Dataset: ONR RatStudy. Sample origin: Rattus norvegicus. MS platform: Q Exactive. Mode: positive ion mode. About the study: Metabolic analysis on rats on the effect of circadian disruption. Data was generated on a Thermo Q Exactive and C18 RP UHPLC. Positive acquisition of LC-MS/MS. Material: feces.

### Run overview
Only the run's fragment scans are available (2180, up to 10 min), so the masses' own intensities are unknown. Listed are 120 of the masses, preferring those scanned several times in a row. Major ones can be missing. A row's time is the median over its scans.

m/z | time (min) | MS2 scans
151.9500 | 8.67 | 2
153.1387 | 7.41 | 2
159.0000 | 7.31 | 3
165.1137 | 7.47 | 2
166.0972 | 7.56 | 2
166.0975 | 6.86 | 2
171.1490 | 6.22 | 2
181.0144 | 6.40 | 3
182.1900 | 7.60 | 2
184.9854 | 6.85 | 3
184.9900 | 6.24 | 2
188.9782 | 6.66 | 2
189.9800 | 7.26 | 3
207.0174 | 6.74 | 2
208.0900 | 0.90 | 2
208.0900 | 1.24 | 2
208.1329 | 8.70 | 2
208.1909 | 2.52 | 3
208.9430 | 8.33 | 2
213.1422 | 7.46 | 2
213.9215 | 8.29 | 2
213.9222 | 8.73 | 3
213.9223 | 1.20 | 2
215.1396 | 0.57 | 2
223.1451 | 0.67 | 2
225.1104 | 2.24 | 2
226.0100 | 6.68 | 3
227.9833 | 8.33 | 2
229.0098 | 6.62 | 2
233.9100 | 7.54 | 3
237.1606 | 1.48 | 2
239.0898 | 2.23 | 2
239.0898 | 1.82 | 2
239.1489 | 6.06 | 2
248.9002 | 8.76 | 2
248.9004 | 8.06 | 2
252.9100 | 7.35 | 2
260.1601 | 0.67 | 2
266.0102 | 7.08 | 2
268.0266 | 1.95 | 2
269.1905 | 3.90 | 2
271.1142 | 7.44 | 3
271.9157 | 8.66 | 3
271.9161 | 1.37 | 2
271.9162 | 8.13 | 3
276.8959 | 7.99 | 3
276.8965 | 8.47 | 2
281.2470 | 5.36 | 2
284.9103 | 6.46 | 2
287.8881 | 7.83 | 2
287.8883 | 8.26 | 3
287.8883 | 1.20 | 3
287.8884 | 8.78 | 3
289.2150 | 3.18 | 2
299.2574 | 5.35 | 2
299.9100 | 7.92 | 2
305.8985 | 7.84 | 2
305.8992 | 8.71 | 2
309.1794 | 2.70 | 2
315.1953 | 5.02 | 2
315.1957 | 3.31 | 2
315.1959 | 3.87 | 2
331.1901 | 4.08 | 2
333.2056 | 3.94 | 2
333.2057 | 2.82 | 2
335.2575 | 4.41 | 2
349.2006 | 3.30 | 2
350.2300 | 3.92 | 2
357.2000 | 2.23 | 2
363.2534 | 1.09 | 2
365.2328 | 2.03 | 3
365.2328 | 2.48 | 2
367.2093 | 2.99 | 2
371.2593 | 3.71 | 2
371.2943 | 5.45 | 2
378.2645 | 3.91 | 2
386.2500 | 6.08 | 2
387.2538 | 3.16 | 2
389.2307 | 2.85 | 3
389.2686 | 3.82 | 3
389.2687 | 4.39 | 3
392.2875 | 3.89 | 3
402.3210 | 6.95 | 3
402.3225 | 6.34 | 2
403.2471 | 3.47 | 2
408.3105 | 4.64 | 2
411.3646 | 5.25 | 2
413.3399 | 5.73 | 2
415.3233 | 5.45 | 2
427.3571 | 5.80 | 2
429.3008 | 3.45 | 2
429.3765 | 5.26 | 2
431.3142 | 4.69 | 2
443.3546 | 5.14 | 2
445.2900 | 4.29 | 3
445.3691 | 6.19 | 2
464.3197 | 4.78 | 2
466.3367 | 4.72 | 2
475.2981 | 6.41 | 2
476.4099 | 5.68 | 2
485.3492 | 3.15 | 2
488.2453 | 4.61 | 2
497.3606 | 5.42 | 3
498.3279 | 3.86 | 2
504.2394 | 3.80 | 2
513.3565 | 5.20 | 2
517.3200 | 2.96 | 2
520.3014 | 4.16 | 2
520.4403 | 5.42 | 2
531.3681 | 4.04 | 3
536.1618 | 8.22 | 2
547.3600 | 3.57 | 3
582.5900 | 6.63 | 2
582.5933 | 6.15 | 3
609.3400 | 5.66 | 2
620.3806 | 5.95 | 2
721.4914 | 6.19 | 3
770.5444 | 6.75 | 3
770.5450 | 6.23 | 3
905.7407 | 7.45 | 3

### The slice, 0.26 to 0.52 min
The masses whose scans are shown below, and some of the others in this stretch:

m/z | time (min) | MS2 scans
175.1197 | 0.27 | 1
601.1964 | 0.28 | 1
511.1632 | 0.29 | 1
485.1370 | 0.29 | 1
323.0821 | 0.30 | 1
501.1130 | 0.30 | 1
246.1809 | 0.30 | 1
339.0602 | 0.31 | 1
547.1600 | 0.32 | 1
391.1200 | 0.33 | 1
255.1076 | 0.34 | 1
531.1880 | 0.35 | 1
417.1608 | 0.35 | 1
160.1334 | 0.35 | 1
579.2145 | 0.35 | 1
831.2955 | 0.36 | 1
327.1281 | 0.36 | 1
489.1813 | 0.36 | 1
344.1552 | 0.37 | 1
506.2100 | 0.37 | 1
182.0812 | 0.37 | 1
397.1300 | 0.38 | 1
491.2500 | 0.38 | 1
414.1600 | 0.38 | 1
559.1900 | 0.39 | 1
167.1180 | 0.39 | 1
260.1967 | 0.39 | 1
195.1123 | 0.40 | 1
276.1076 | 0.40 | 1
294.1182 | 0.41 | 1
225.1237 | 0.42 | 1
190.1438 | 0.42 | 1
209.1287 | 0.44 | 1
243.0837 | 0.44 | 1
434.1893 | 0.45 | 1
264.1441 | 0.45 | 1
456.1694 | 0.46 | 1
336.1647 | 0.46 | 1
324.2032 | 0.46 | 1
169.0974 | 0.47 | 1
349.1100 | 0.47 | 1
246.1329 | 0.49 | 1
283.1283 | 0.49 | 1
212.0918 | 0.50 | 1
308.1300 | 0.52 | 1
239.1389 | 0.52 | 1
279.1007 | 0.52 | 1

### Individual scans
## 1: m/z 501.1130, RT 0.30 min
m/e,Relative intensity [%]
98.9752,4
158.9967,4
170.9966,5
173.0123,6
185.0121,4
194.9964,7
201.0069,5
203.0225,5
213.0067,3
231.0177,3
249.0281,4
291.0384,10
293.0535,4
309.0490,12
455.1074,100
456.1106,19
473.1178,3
Reads as metal adduct ion. Confidence 0.56.

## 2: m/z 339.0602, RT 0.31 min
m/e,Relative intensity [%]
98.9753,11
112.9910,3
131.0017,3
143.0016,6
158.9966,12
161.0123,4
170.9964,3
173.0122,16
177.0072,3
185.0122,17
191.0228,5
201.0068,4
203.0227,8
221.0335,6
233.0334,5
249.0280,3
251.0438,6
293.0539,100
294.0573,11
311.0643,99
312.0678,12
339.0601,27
Reads as metal adduct ion. Confidence 0.72.

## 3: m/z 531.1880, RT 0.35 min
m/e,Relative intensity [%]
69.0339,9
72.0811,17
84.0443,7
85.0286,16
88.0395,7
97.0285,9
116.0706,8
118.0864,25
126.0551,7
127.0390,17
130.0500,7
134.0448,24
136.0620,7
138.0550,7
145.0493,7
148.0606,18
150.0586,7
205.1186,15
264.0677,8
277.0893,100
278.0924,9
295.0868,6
Likely formula C9H18O8 ([2M+Na]+, ion C18H36NaO16+). Another ion of the same compound would help confirm this. Confidence 0.88.
Peaks: 277.0893: C9H18NaO8+; 145.0493: C6H9O4+; 127.0390: C6H7O3+; 97.0285: C5H5O2+; 85.0286: C4H5O2+; 69.0339: C4H5O+

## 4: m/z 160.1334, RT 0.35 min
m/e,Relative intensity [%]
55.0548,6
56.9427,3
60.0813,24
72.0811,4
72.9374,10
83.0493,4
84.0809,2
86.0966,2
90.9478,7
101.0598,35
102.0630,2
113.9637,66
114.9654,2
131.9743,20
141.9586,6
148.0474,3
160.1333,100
Ion formula C8H18NO2+; adduct and structure open.

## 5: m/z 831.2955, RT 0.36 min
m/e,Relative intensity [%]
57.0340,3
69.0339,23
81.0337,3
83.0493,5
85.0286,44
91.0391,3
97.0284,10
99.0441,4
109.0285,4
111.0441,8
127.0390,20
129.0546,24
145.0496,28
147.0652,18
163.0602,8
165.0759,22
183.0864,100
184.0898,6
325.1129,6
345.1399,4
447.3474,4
Likely formula C30H54O26 ([M+H]+, ion C30H55O26+). Confidence 0.74.
Peaks: 325.1129: C12H21O10+; 183.0864: C6H15O6+; 165.0759: C6H13O5+; 163.0602: C6H11O5+; 147.0652: C6H11O4+; 145.0496: C6H9O4+; 129.0546: C6H9O3+; 127.0390: C6H7O3+; 111.0441: C6H7O2+; 109.0285: C6H5O2+; 99.0441: C5H7O2+; 97.0284: C5H5O2+; 85.0286: C4H5O2+; 83.0493: C5H7O+; 69.0339: C4H5O+

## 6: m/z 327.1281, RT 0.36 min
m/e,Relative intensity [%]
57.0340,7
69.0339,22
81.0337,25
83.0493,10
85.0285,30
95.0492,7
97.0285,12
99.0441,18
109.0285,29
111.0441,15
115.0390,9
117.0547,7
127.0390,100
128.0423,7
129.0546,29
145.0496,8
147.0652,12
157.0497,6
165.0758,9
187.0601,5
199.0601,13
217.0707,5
Ion formula C12H23O10+; adduct and structure open. Confidence 1.00. Likely class: Fatty Acyls.
Peaks: 217.0707: C9H13O6+; 199.0601: C9H11O5+; 165.0758: C6H13O5+; 157.0497: C7H9O4+; 147.0652: C6H11O4+; 145.0496: C6H9O4+; 129.0546: C6H9O3+; 127.0390: C6H7O3+; 117.0547: C5H9O3+; 115.0390: C5H7O3+; 111.0441: C6H7O2+; 109.0285: C6H5O2+; 99.0441: C5H7O2+; 97.0285: C5H5O2+; 95.0492: C6H7O+; 85.0285: C4H5O2+; 83.0493: C5H7O+; 81.0337: C5H5O+; 69.0339: C4H5O+; 57.0340: C3H5O+
Possible structures for C12H24O11 [M+H-H2O]+ (probability): 28% maltitol, OCC(O)C(O)C(OC1OC(CO)C(O)C(O)C1O)C(O)CO; 3% alpha-Galf-(1->2)-Gal-OH, OCC(O)C(O)C(O)C(CO)OC1OC(C(O)CO)C(O)C1O; 69% other

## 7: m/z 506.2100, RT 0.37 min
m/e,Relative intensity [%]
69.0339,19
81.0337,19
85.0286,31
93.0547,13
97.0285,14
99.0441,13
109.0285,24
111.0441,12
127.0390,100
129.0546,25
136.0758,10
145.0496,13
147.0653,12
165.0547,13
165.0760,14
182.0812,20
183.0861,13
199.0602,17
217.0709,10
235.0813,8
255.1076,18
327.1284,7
Tentative composition C18H36NO15+. Confidence 0.78.
Peaks: 327.1284: C12H23O10+; 255.1076: C9H19O8+; 235.0813: C9H15O7+; 217.0709: C9H13O6+; 199.0602: C9H11O5+; 183.0861: C6H15O6+; 182.0812: C9H12NO3+; 165.0760: C6H13O5+; 165.0547: C9H9O3+; 147.0653: C6H11O4+; 145.0496: C6H9O4+; 129.0546: C6H9O3+; 127.0390: C6H7O3+; 111.0441: C6H7O2+; 109.0285: C6H5O2+; 99.0441: C5H7O2+; 97.0285: C5H5O2+; 93.0547: C3H9O3+; 85.0286: C4H5O2+; 81.0337: C5H5O+; 69.0339: C4H5O+

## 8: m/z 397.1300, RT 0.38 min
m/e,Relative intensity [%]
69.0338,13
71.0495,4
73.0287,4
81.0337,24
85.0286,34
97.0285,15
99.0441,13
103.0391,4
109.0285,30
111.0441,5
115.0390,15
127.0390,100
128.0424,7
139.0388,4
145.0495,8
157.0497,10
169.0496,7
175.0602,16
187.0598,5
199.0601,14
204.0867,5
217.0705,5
Fragments with one fitting formula: 115.0390 C5H7O3+, 85.0286 C4H5O2+. Candidate ion formulas, none certain: C22H21O7+, score 0.25. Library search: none.

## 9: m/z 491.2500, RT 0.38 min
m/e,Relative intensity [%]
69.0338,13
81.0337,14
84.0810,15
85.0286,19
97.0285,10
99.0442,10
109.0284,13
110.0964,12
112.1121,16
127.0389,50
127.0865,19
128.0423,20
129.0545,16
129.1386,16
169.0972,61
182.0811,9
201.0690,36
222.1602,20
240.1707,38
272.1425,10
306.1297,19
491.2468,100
Fragments with one fitting formula: 129.1386 C7H17N2+, 112.1121 C7H14N+, 110.0964 C7H12N+, 85.0286 C4H5O2+, 84.0810 C5H10N+. No confident formula. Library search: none.

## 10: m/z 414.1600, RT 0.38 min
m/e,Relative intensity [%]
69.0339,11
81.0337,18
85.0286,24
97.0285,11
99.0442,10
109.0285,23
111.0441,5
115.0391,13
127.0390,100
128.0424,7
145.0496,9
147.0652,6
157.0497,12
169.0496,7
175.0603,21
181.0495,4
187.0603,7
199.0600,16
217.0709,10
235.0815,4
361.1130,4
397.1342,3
Likely formula C15H24O12 ([M+NH4]+, ion C15H28NO12+). Confidence 0.80.
Peaks: 217.0709: C9H13O6+; 199.0600: C9H11O5+; 187.0603: C8H11O5+; 181.0495: C9H9O4+; 175.0603: C7H11O5+; 169.0496: C8H9O4+; 157.0497: C7H9O4+; 147.0652: C6H11O4+; 145.0496: C6H9O4+; 127.0390: C6H7O3+; 115.0391: C5H7O3+; 111.0441: C6H7O2+; 109.0285: C6H5O2+; 99.0442: C5H7O2+; 97.0285: C5H5O2+; 85.0286: C4H5O2+; 81.0337: C5H5O+; 69.0339: C4H5O+

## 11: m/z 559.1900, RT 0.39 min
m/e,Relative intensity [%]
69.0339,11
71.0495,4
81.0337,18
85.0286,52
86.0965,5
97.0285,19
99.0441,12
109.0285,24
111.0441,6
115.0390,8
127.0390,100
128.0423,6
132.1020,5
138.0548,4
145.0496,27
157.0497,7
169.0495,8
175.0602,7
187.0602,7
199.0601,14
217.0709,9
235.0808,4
Tentative composition C21H35O17+. Confidence 0.78.
Peaks: 235.0808: C9H15O7+; 217.0709: C9H13O6+; 199.0601: C9H11O5+; 187.0602: C8H11O5+; 175.0602: C7H11O5+; 169.0495: C8H9O4+; 157.0497: C7H9O4+; 145.0496: C6H9O4+; 127.0390: C6H7O3+; 115.0390: C5H7O3+; 111.0441: C6H7O2+; 109.0285: C6H5O2+; 99.0441: C5H7O2+; 97.0285: C5H5O2+; 85.0286: C4H5O2+; 81.0337: C5H5O+; 69.0339: C4H5O+

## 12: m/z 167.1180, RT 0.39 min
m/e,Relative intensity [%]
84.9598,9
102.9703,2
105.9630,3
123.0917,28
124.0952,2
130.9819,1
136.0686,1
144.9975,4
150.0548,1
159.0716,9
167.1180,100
Tentative composition C9H15N2O+. Confidence 0.82.
Peaks: 167.1180: C9H15N2O+ (precursor); 123.0917: C7H11N2+ (C2H4O lost)

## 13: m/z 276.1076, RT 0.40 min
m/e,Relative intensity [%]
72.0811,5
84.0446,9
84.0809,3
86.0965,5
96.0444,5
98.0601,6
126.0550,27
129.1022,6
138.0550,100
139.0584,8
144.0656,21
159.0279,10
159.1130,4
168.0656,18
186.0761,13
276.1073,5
Likely N-Acetylmuramic Acid, CC(=O)NC1C(O)OC(CO)C(O)C1OC(C)C(=O)O (C11H19NO8, [M+H-H2O]+). Confidence 0.75. Likely class: Organooxygen compounds.
Peaks: 276.1073: C11H18NO7+ (precursor); 186.0761: C8H12NO4+ (C3H6O3 lost); 168.0656: C8H10NO3+; 159.0279: C6H7O5+; 144.0656: C6H10NO3+; 138.0550: C7H8NO2+; 126.0550: C6H8NO2+; 98.0601: C5H8NO+; 96.0444: C5H6NO+; 86.0965: C5H12N+; 84.0446: C4H6NO+; 72.0811: C4H10N+
Possible structures (probability): 75% N-Acetylmuramic Acid, CC(=O)NC1C(O)OC(CO)C(O)C1OC(C)C(=O)O as [M+H-H2O]+; 13% CC(O)=NC1C2OCC(O2)C(O)C1OC(C)C(=O)O as [M+H]+; 12% other

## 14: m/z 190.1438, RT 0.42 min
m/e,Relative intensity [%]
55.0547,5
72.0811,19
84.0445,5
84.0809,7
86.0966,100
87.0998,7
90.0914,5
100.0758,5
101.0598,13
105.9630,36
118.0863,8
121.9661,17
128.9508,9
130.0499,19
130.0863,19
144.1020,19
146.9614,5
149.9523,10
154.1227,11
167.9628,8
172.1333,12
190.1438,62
Likely formula C9H19NO3 ([M+H]+, ion C9H20NO3+). This scan alone may not settle the call. Confidence 0.90.
Peaks: 190.1438: C9H20NO3+ (precursor); 172.1333: C9H18NO2+ (H2O lost); 154.1227: C9H16NO+ (2 H2O lost); 144.1020: C7H14NO2+ (C2H6O lost); 130.0863: C6H12NO2+ (C3H8O lost); 118.0863: C5H12NO2+ (C4H8O lost); 101.0598: C5H9O2+ (C4H11NO lost); 100.0758: C5H10NO+ (C4H10O2 lost); 90.0914: C4H12NO+; 86.0966: C5H12N+; 84.0809: C5H10N+; 84.0445: C4H6NO+; 72.0811: C4H10N+; 55.0547: C4H7+
Possible structures for C9H19NO3 [M+H]+ (probability): 13% CC(C)CC(NC(C)CO)C(=O)O; 87% other

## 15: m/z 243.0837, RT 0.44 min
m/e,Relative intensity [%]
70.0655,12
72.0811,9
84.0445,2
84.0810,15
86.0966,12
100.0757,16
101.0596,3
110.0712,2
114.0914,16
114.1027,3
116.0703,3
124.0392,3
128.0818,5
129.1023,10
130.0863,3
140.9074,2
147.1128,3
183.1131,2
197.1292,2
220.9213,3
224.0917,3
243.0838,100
Fragments with one fitting formula: 84.0810 C5H10N+, 84.0445 C4H6NO+, 72.0811 C4H10N+, 70.0655 C4H8N+. No confident formula. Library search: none.

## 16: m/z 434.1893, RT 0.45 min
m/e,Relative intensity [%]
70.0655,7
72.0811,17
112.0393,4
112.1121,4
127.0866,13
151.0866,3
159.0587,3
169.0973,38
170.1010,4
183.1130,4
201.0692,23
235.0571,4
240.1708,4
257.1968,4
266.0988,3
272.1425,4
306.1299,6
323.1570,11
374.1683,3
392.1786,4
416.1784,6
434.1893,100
Likely formula C17H31N5O4S2 ([M+H]+, ion C17H32N5O4S2+). Confidence 0.87. Likely class: Carboxylic acids and derivatives.
Peaks: 434.1893: C17H32N5O4S2+ (precursor); 416.1784: C17H30N5O3S2+ (H2O lost); 392.1786: C15H30N5O3S2+ (C2H2O lost); 374.1683: C15H28N5O2S2+ (C2H4O2 lost); 323.1570: C12H27N4O2S2+; 306.1299: C12H24N3O2S2+; 272.1425: C12H22N3O2S+; 266.0988: C9H20N3O2S2+; 257.1968: C12H25N4O2+; 240.1708: C12H22N3O2+; 183.1130: C9H15N2O2+; 169.0973: C8H13N2O2+; 159.0587: C6H11N2OS+; 151.0866: C8H11N2O+; 127.0866: C6H11N2O+; 112.1121: C7H14N+; 112.0393: C5H6NO2+; 72.0811: C4H10N+; 70.0655: C4H8N+

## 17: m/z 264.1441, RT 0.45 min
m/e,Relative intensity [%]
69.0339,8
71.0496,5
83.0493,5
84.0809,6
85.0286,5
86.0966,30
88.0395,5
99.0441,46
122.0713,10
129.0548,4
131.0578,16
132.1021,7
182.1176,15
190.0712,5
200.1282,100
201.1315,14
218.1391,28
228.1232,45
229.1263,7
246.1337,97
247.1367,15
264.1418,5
Likely formula C11H21NO6 ([M+H]+, ion C11H22NO6+). Confidence 0.97. Likely class: Carboxylic acids and derivatives.
Peaks: 264.1418: C11H22NO6+ (precursor); 246.1337: C11H20NO5+ (H2O lost); 228.1232: C11H18NO4+ (2 H2O lost); 218.1391: C10H20NO4+ (CH2O2 lost); 200.1282: C10H18NO3+ (CH2O2 + H2O lost); 190.0712: C7H12NO5+ (C4H10O lost); 182.1176: C10H16NO2+; 132.1021: C6H14NO2+; 129.0548: C6H9O3+; 99.0441: C5H7O2+; 88.0395: C3H6NO2+; 86.0966: C5H12N+; 85.0286: C4H5O2+; 84.0809: C5H10N+; 83.0493: C5H7O+; 71.0496: C4H7O+; 69.0339: C4H5O+
Possible structures for C11H21NO6 [M+H]+ (probability): 19% CC(C)CC(NCC(=O)C(O)C(O)CO)C(=O)O; 6% CC(C)CC(NCC1(O)OCC(O)C1O)C(=O)O (in silico); 75% other

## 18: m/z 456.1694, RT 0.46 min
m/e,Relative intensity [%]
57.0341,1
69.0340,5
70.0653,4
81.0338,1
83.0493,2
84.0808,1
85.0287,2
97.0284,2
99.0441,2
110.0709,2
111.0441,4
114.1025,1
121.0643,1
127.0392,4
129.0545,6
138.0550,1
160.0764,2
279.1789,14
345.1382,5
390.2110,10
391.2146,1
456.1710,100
Elutes with scan 16, and together they fit one molecule, C17H31N5O4S2, as [M+H]+ there and [M+Na]+ here. That would make the ion C17H31N5NaO4S2+.
Peaks: 456.1710: C17H31N5NaO4S2+ (precursor); 390.2110: C17H29N5NaO4+ (H2S2 lost); 279.1789: C12H24N4NaO2+; 160.0764: C10H10NO+; 138.0550: C7H8NO2+; 129.0545: C6H9O3+; 127.0392: C6H7O3+; 121.0643: C8H9O+; 114.1025: C5H12N3+; 111.0441: C6H7O2+; 110.0709: C5H8N3+; 99.0441: C5H7O2+; 97.0284: C5H5O2+; 85.0287: C4H5O2+; 84.0808: C5H10N+; 83.0493: C5H7O+; 81.0338: C5H5O+; 70.0653: C4H8N+; 69.0340: C4H5O+; 57.0341: C3H5O+

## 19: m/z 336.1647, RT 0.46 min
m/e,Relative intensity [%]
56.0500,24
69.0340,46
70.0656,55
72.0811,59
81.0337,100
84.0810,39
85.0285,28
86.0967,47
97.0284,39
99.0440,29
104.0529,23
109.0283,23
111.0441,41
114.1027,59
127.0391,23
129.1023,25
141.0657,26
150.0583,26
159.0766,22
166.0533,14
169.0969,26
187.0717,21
Tentative composition C13H23N5NaO4+. Another ion of the same compound would help confirm this. Confidence 0.71.
Peaks: 169.0969: C8H13N2O2+; 166.0533: C11H6N2+•; 159.0766: C6H11N2O3+; 141.0657: C6H9N2O2+; 129.1023: C6H13N2O+; 127.0391: C6H7O3+; 114.1027: C5H12N3+; 111.0441: C6H7O2+; 109.0283: C6H5O2+; 99.0440: C5H7O2+; 97.0284: C5H5O2+; 86.0967: C5H12N+; 85.0285: C4H5O2+; 84.0810: C5H10N+; 81.0337: C5H5O+; 72.0811: C4H10N+; 70.0656: C4H8N+; 69.0340: C4H5O+; 56.0500: C3H6N+

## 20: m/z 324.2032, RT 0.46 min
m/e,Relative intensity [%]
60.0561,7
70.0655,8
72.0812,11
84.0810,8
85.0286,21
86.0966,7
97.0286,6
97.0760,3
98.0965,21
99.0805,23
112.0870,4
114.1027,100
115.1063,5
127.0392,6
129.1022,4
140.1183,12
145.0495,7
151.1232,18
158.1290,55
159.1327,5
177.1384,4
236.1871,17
Fragments with one fitting formula: 151.1232 C9H15N2+, 98.0965 C6H12N+, 86.0966 C5H12N+, 85.0286 C4H5O2+, 84.0810 C5H10N+, 72.0812 C4H10N+, 70.0655 C4H8N+. Candidate ion formulas, none certain: C15H26N5O3+, score 0.19. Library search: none.

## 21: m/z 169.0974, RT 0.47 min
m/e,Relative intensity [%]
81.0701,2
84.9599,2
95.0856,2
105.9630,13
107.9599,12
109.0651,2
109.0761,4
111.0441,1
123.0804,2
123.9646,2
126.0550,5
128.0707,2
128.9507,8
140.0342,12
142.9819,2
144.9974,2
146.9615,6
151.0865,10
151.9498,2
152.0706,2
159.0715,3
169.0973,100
Likely formula C8H12N2O2 ([M+H]+, ion C8H13N2O2+).

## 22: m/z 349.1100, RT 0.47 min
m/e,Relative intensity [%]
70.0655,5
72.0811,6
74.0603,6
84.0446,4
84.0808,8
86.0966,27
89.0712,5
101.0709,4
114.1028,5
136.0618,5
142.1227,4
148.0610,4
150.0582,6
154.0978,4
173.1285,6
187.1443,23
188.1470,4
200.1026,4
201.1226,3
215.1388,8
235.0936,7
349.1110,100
Fragments with one fitting formula: 101.0709 C4H9N2O+, 89.0712 C3H9N2O+, 86.0966 C5H12N+, 84.0808 C5H10N+, 84.0446 C4H6NO+, 74.0603 C3H8NO+, 72.0811 C4H10N+, 70.0655 C4H8N+. No confident formula. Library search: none.

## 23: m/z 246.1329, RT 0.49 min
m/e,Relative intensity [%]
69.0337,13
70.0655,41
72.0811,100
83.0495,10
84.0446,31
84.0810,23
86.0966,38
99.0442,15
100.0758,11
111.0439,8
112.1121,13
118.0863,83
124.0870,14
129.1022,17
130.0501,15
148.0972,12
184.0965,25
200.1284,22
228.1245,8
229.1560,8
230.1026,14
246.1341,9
Comes out with scan 17, and together they fit one molecule, C11H21NO6, as [M+H]+ there and [M+H-H2O]+ here. So this ion is probably C11H20NO5+.
Peaks: 246.1341: C11H20NO5+ (precursor); 230.1026: C10H16NO5+ (CH4 lost); 228.1245: C11H18NO4+ (H2O lost); 200.1284: C10H18NO3+ (CH2O2 lost); 184.0965: C9H14NO3+ (C2H6O2 lost); 148.0972: C6H14NO3+ (C5H6O2 lost); 130.0501: C5H8NO3+; 118.0863: C5H12NO2+; 112.1121: C7H14N+; 111.0439: C6H7O2+; 100.0758: C5H10NO+; 99.0442: C5H7O2+; 86.0966: C5H12N+; 84.0810: C5H10N+; 84.0446: C4H6NO+; 83.0495: C5H7O+; 72.0811: C4H10N+; 70.0655: C4H8N+; 69.0337: C4H5O+

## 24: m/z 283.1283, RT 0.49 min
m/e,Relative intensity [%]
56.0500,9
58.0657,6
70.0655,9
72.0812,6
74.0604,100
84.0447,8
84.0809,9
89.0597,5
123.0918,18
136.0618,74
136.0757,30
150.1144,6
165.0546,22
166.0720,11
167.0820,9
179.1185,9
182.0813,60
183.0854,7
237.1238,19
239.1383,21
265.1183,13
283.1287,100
[M+H]+ of C13H18N2O5; probably Thr-Tyr, CC(O)C(N)C(=O)NC(Cc1ccc(O)cc1)C(=O)O or a near isomer. Confidence 0.75. Likely class: Carboxylic acids and derivatives.
Peaks: 283.1287: C13H19N2O5+ (precursor); 265.1183: C13H17N2O4+ (H2O lost); 239.1383: C12H19N2O3+ (CO2 lost); 237.1238: C12H17N2O3+ (CH2O2 lost); 182.0813: C9H12NO3+; 179.1185: C10H15N2O+; 167.0820: C8H11N2O2+; 166.0720: C5H12NO5+; 165.0546: C9H9O3+; 136.0757: C8H10NO+; 123.0918: C7H11N2+; 89.0597: C4H9O2+; 84.0809: C5H10N+; 84.0447: C4H6NO+; 74.0604: C3H8NO+; 72.0812: C4H10N+; 70.0655: C4H8N+; 58.0657: C3H8N+; 56.0500: C3H6N+

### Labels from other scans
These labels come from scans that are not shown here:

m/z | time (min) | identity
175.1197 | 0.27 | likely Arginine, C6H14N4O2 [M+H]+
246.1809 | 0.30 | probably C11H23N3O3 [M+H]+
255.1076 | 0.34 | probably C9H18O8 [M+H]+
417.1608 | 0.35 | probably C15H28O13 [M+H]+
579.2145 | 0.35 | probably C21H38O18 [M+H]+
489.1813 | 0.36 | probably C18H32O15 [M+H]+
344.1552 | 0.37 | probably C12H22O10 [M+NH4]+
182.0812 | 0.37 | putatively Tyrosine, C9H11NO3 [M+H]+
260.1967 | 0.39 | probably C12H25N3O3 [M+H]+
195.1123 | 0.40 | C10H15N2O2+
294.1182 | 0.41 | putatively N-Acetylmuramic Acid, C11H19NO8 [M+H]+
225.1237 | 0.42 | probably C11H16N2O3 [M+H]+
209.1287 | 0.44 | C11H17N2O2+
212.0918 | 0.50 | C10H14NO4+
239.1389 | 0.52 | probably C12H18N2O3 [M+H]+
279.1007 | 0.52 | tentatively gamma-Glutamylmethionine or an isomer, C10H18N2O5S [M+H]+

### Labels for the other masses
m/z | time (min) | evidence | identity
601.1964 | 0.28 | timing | probably [M+Na]+ of the molecule that gives 579.2145 (C21H38O18)
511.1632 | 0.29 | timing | probably [M+Na]+ of the molecule that gives 489.1813 (C18H32O15)
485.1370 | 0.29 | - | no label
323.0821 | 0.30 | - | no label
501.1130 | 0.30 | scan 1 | probably a metal adduct ion
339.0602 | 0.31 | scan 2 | probably a metal adduct ion
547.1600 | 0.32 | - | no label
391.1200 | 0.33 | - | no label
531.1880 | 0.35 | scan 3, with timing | probably [2M+Na]+ of the molecule that gives 255.1076 (C9H18O8)
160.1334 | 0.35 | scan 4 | probably C8H18NO2+
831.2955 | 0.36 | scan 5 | probably C30H54O26 [M+H]+
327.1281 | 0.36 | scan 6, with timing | probably [M+H]+ of the molecule that gives 344.1552 (C12H22O10)
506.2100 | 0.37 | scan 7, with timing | probably [M+NH4]+ of the molecule that gives 489.1813 (C18H32O15)
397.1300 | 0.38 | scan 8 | no label
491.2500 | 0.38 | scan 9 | no label
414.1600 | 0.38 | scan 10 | probably C15H24O12 [M+NH4]+
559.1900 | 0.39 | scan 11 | tentatively C21H35O17+
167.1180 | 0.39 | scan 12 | tentatively C9H15N2O+
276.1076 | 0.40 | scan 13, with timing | probably [M+H-H2O]+ of the molecule that gives 294.1182 (putatively N-Acetylmuramic Acid)
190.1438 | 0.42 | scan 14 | probably C9H19NO3 [M+H]+
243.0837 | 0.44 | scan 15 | no label
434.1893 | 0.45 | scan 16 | probably C17H31N5O4S2 [M+H]+
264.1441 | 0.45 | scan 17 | probably C11H21NO6 [M+H]+
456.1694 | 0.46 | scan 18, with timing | probably [M+Na]+ of the molecule that gives 434.1893 (C17H31N5O4S2)
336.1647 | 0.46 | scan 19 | tentatively C13H23N5NaO4+
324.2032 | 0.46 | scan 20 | no label
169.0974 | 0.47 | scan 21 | probably C8H12N2O2 [M+H]+
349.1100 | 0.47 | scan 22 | no label
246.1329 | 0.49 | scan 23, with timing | probably [M+H-H2O]+ of the molecule that gives 264.1441 (C11H21NO6)
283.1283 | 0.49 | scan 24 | likely Thr-Tyr or an isomer, C13H18N2O5 [M+H]+
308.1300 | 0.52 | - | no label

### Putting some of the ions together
- At 0.34 min, 2 masses probably come from one molecule, C9H18O8: 255.1076 [M+H]+ and 531.1880 [2M+Na]+.
- At 0.35 min, 2 masses probably come from one molecule, C21H38O18: 579.2145 [M+H]+ and 601.1964 [M+Na]+.
- At 0.36 min, 3 masses probably come from one molecule, C18H32O15: 489.1813 [M+H]+, 511.1632 [M+Na]+ and 506.2100 [M+NH4]+.
- At 0.37 min, 2 masses probably come from one molecule, C12H22O10: 344.1552 [M+NH4]+ and 327.1281 [M+H]+.
- At 0.41 min, 2 masses probably come from one molecule, putatively N-Acetylmuramic Acid (C11H19NO8): 294.1182 [M+H]+ and 276.1076 [M+H-H2O]+.
- At 0.45 min, 2 masses probably come from one molecule, C17H31N5O4S2: 434.1893 [M+H]+ and 456.1694 [M+Na]+.
- At 0.45 min, 2 masses probably come from one molecule, C11H21NO6: 264.1441 [M+H]+ and 246.1329 [M+H-H2O]+.